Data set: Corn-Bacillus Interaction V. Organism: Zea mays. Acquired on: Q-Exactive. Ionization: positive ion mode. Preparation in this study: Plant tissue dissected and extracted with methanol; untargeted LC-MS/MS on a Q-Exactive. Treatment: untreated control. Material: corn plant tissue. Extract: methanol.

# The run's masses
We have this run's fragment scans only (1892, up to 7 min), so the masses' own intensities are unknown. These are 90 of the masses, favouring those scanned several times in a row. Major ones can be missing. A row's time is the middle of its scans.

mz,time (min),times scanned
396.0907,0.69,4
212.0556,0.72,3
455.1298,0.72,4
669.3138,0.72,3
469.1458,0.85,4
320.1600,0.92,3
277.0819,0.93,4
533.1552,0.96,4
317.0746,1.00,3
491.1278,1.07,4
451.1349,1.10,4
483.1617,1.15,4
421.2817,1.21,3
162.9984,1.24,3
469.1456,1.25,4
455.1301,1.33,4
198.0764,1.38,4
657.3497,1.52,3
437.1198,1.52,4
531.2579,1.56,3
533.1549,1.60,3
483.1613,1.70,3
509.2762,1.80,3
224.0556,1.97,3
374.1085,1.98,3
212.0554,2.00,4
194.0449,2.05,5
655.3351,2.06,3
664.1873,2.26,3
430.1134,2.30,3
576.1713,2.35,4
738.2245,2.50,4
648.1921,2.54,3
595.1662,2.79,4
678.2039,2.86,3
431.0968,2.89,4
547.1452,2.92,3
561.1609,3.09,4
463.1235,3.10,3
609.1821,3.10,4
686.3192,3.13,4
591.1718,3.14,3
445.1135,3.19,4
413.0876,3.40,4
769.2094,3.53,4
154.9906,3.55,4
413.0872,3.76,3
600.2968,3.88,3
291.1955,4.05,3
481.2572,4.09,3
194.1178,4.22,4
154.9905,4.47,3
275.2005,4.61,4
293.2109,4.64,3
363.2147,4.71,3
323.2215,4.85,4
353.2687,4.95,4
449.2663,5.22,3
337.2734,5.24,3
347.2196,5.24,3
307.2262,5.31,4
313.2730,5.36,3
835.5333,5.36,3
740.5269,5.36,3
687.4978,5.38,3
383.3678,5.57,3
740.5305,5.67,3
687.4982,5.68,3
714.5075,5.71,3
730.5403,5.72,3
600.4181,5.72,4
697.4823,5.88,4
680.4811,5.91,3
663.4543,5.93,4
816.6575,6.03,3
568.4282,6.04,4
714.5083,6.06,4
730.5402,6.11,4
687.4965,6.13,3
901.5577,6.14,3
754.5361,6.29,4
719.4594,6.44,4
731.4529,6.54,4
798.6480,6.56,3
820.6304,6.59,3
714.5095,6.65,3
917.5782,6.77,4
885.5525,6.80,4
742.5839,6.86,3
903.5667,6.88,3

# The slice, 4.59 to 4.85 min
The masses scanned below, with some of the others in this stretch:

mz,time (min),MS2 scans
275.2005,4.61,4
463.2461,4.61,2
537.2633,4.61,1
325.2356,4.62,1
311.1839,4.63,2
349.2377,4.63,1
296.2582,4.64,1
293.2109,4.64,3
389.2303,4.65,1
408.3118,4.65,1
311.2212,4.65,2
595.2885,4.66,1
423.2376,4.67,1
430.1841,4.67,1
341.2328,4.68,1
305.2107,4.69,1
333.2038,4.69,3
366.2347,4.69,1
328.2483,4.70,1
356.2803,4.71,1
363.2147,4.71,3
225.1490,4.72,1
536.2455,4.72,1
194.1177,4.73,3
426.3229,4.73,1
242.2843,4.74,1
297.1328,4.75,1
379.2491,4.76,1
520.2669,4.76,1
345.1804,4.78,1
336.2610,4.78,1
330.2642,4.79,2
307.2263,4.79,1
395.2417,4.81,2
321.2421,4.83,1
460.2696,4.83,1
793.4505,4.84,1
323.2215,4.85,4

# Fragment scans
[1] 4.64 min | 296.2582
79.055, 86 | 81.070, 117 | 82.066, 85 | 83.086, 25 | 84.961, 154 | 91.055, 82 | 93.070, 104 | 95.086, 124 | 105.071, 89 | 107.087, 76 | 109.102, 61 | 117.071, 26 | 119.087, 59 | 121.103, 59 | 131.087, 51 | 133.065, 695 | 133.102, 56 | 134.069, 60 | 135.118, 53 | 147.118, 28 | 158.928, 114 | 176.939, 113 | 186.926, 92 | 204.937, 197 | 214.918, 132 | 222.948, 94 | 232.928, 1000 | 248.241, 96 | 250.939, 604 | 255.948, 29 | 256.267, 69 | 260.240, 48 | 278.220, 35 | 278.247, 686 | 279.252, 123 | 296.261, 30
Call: Best ion formula, uncertain: C18H34NO2+. Another ion of the same compound would help confirm this. Much of the strong signal is not assigned to this ion.

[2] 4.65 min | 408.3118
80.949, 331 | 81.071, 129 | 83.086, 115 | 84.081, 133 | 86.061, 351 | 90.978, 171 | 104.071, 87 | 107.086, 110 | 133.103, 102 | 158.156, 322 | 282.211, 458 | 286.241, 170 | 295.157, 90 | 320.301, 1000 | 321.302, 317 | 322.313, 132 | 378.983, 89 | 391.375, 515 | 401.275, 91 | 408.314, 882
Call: Small ions: 107.086 C8H11+, 104.071 C4H10NO2+, 84.081 C5H10N+, 83.086 C6H11+, 81.071 C6H9+. Formula: undetermined. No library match.

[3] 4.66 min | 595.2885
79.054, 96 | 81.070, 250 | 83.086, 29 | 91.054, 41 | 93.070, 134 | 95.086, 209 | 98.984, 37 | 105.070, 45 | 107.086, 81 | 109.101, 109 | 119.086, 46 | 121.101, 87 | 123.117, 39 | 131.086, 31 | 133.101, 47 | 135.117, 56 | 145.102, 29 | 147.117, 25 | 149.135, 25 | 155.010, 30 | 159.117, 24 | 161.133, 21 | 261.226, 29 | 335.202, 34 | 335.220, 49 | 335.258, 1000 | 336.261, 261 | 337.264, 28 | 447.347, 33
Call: Probably LPI 18:3, C27H47O12P, as [M+H]+. (p = 0.72).
Assigned peaks: 79.054 = C6H7+ | 81.070 = C6H9+ | 91.054 = C7H7+ | 93.070 = C7H9+ | 95.086 = C7H11+ | 105.070 = C8H9+ | 107.086 = C8H11+ | 109.101 = C8H13+ | 119.086 = C9H11+ | 121.101 = C9H13+ | 133.101 = C10H13+ | 135.117 = C10H15+ | 335.258 = C21H35O3+

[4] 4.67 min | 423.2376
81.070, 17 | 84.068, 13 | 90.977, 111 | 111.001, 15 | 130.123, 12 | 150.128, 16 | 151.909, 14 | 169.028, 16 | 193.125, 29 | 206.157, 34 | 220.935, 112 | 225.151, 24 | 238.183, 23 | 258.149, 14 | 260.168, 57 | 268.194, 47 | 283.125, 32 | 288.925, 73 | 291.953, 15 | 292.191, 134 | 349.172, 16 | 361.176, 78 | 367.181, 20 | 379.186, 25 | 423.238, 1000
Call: Small ions: 150.128 C10H16N+, 130.123 C7H16NO+, 81.070 C6H9+. Formula: undetermined. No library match.

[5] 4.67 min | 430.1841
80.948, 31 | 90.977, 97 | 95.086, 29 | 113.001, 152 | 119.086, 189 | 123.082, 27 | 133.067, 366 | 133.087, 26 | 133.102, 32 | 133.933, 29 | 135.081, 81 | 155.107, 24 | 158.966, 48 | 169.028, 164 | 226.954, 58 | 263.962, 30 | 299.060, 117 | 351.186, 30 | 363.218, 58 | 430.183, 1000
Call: Best ion formula, uncertain: C21H29NNaO7+. Another ion of the same compound would help confirm this.

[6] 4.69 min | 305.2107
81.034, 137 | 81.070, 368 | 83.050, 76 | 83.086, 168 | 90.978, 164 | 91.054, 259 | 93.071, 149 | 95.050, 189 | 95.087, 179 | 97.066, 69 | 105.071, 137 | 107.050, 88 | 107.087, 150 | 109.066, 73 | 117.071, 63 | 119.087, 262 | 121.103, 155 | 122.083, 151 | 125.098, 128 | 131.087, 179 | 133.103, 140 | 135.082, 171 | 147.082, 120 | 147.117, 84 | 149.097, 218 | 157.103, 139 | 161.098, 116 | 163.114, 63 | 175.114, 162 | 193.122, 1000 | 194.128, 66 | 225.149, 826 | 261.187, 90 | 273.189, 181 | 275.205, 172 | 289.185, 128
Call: The ion is C19H29O3+. This scan alone may not settle the call. (p = 0.95).
Assigned peaks: 81.034 = C5H5O+ | 81.070 = C6H9+ | 83.050 = C5H7O+ | 83.086 = C6H11+ | 91.054 = C7H7+ | 93.071 = C7H9+ | 95.050 = C6H7O+ | 95.087 = C7H11+ | 97.066 = C6H9O+ | 107.050 = C7H7O+ | 109.066 = C7H9O+ | 117.071 = C9H9+ | 147.117 = C11H15+ | 149.097 = C10H13O+ | 193.122 = C12H17O2+ | 225.149 = C13H21O3+ (C6H8 lost)

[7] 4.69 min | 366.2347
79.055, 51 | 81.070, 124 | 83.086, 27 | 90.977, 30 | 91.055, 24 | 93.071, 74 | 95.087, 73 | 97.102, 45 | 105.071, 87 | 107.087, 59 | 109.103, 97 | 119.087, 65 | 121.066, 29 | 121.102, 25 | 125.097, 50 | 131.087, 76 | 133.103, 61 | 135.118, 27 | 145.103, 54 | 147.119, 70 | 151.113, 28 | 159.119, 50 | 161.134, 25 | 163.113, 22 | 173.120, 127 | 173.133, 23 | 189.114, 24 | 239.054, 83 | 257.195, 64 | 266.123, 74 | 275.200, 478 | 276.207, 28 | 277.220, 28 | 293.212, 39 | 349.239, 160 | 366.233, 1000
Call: Small ions: 121.102 C9H13+, 97.102 C7H13+, 83.086 C6H11+, 81.070 C6H9+. Formula: undetermined. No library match.

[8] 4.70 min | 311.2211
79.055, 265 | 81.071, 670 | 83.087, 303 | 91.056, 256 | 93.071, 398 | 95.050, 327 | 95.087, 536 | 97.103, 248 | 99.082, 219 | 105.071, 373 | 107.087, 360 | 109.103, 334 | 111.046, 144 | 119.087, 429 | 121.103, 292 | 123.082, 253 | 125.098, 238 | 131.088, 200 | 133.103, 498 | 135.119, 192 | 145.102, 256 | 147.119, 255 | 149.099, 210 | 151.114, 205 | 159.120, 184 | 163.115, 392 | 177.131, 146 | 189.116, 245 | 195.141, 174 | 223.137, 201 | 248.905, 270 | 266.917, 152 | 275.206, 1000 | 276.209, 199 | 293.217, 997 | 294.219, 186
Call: The ion is C18H31O4+. This scan alone may not settle the call.

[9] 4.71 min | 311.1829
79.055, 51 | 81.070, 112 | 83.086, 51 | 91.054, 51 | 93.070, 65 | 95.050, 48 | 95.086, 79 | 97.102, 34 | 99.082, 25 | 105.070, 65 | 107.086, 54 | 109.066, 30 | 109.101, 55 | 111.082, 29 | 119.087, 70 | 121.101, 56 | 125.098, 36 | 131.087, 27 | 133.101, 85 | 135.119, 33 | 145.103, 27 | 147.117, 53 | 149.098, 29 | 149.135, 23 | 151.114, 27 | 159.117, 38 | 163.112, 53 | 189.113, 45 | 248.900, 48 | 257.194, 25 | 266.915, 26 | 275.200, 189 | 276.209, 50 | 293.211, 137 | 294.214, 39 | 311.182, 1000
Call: Small ions: 159.117 C12H15+, 147.117 C11H15+, 133.101 C10H13+, 121.101 C9H13+, 109.101 C8H13+, 107.086 C8H11+, 105.070 C8H9+, 95.086 C7H11+, 93.070 C7H9+, 91.054 C7H7+, 83.086 C6H11+, 81.070 C6H9+. Formula: undetermined. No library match.

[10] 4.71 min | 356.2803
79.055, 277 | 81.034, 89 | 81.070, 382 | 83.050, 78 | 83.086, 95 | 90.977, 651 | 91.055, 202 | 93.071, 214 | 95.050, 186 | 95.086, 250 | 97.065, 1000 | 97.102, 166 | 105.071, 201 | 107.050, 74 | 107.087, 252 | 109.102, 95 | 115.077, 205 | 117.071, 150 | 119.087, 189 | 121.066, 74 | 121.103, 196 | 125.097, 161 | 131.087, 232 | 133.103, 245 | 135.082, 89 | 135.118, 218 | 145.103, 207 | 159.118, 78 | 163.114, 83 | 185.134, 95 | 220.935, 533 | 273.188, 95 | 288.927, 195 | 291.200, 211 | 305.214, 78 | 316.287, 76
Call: Best ion formula, uncertain: C20H38NO4+. This scan alone may not settle the call.

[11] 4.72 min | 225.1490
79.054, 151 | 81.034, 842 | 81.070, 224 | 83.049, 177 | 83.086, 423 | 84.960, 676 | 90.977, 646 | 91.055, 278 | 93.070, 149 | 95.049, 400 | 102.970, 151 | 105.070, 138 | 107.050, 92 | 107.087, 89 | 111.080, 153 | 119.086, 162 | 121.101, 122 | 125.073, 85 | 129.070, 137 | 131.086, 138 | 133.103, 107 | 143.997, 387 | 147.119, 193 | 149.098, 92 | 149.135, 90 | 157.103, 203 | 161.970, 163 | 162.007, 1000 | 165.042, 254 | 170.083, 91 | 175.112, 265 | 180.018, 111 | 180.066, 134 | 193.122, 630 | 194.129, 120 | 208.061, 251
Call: Likely formula C13H20O3 ([M+H]+, ion C13H21O3+).

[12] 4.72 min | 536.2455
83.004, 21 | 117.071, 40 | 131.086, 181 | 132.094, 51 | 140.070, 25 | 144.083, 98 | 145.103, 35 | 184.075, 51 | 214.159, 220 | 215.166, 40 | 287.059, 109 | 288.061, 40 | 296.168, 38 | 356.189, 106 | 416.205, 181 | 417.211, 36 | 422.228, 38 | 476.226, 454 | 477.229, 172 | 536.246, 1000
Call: Precursor loses C2H4O2 to 476.226. Small ions: 131.086 C10H11+. Formula: undetermined. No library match.

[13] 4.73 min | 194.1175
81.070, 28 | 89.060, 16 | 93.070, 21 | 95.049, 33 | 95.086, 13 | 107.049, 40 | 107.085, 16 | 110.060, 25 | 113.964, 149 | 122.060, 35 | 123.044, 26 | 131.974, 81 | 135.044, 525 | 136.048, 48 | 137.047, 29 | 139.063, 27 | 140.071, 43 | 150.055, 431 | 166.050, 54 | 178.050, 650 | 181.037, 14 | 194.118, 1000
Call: The ion is C11H16NO2+. (p = 0.97).
Assigned peaks: 81.070 = C6H9+ | 95.049 = C6H7O+ (C5H9NO lost) | 107.049 = C7H7O+ (C4H9NO lost) | 122.060 = C7H8NO+ (C4H8O lost) | 123.044 = C7H7O2+ (C4H9N lost) | 135.044 = C8H7O2+ (C3H9N lost) | 140.071 = C7H10NO2+ (C4H6 lost) | 150.055 = C8H8NO2+ (C3H8 lost) | 194.118 = C11H16NO2+ precursor

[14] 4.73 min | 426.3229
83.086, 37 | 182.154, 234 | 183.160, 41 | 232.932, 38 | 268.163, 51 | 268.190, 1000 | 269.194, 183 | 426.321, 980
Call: Candidate ion formulas, none certain: C24H44NO5+, score 0.41. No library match.

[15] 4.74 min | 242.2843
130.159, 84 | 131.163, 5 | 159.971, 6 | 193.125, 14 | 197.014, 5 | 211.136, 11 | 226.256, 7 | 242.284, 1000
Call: The ion is C16H36N+. This scan alone may not settle the call. (p = 0.98).
Assigned peaks: 130.159 = C8H20N+ | 242.284 = C16H36N+ precursor

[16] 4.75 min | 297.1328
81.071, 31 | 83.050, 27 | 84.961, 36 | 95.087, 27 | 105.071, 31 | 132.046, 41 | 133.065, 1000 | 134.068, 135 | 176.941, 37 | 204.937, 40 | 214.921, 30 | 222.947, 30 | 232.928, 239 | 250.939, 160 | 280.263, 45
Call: Likely formula C15H20O6 ([M+H]+, ion C15H21O6+). (p = 0.86).
Assigned peaks: 133.065 = C9H9O+

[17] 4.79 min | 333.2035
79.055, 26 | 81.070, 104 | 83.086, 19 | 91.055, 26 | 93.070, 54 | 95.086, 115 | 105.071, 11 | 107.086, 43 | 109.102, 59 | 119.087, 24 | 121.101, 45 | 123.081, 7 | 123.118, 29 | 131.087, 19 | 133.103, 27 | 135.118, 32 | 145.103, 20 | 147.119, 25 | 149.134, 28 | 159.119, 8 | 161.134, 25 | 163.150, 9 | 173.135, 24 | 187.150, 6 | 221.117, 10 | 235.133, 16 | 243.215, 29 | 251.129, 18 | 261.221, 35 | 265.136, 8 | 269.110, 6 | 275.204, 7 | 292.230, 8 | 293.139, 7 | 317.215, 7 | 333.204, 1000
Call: Best ion formula, uncertain: C18H30NaO4+. (p = 0.56).
Assigned peaks: 79.055 = C6H7+ | 81.070 = C6H9+ | 83.086 = C6H11+ | 91.055 = C7H7+ | 93.070 = C7H9+ | 95.086 = C7H11+ | 105.071 = C8H9+ | 107.086 = C8H11+ | 109.102 = C8H13+ | 121.101 = C9H13+ | 123.081 = C8H11O+ | 221.117 = C13H17O3+ | 235.133 = C14H19O3+ | 333.204 = C18H30NaO4+ precursor

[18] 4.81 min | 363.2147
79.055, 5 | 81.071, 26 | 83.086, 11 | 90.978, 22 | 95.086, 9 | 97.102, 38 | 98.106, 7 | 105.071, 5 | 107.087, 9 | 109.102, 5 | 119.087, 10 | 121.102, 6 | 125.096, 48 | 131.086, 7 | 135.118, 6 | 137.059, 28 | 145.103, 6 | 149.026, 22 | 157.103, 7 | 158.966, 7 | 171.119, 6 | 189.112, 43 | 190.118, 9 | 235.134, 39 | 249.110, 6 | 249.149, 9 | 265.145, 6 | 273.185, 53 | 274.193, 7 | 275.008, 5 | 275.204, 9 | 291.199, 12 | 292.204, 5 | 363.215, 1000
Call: Likely formula C19H32O5 ([M+Na]+, ion C19H32NaO5+). This scan alone may not settle the call. (p = 0.81).
Assigned peaks: 79.055 = C6H7+ | 81.071 = C6H9+ | 83.086 = C6H11+ | 95.086 = C7H11+ | 105.071 = C8H9+ | 125.096 = C8H13O+ | 131.086 = C10H11+ | 137.059 = C8H9O2+ | 189.112 = C9H17O4+ | 249.110 = C12H18NaO4+ | 249.149 = C15H21O3+ | 265.145 = C15H21O4+ | 273.185 = C18H25O2+ | 274.193 = C18H26O2+• | 363.215 = C19H32NaO5+ precursor

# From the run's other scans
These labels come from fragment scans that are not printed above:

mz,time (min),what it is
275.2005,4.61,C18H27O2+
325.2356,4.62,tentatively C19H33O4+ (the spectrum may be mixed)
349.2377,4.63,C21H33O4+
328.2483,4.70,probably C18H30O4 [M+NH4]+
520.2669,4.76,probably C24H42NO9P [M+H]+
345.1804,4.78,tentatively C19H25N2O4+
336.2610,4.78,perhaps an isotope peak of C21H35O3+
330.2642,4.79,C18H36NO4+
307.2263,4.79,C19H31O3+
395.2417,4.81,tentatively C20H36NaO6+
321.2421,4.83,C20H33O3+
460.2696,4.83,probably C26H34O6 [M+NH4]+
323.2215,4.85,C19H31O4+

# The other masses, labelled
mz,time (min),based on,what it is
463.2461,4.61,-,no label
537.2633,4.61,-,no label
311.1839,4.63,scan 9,no label
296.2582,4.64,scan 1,tentatively C18H34NO2+ (the spectrum may be mixed)
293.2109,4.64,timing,probably [M+H-H2O]+ of the molecule that gives 328.2483 (C18H30O4)
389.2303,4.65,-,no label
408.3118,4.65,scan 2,no label
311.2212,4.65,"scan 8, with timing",probably [M+H]+ of the molecule that gives 328.2483 (C18H30O4)
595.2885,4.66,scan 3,"likely LPI 18:3, C27H47O12P [M+H]+"
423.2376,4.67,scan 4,no label
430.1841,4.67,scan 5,tentatively C21H29NNaO7+
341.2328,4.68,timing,probably [M+H]+ of the molecule that gives 363.2147 (C19H32O5)
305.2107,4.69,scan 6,probably C19H29O3+
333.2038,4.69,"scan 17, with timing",probably [M+Na]+ of the molecule that gives 328.2483 (C18H30O4)
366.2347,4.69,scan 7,no label
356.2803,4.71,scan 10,tentatively C20H38NO4+
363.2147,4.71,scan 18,probably C19H32O5 [M+Na]+
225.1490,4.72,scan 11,probably C13H20O3 [M+H]+
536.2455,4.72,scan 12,no label
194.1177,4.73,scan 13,C11H16NO2+
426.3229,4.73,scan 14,no label
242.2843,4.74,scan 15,probably C16H36N+
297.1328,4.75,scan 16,probably C15H20O6 [M+H]+
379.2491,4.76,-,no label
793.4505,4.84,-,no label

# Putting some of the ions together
- At 4.70 min, 4 masses probably come from one molecule, C18H30O4: 328.2483 [M+NH4]+, 311.2212 [M+H]+, 333.2038 [M+Na]+ and 293.2109 [M+H-H2O]+.
- At 4.71 min, 2 masses probably come from one molecule, C19H32O5: 363.2147 [M+Na]+ and 341.2328 [M+H]+.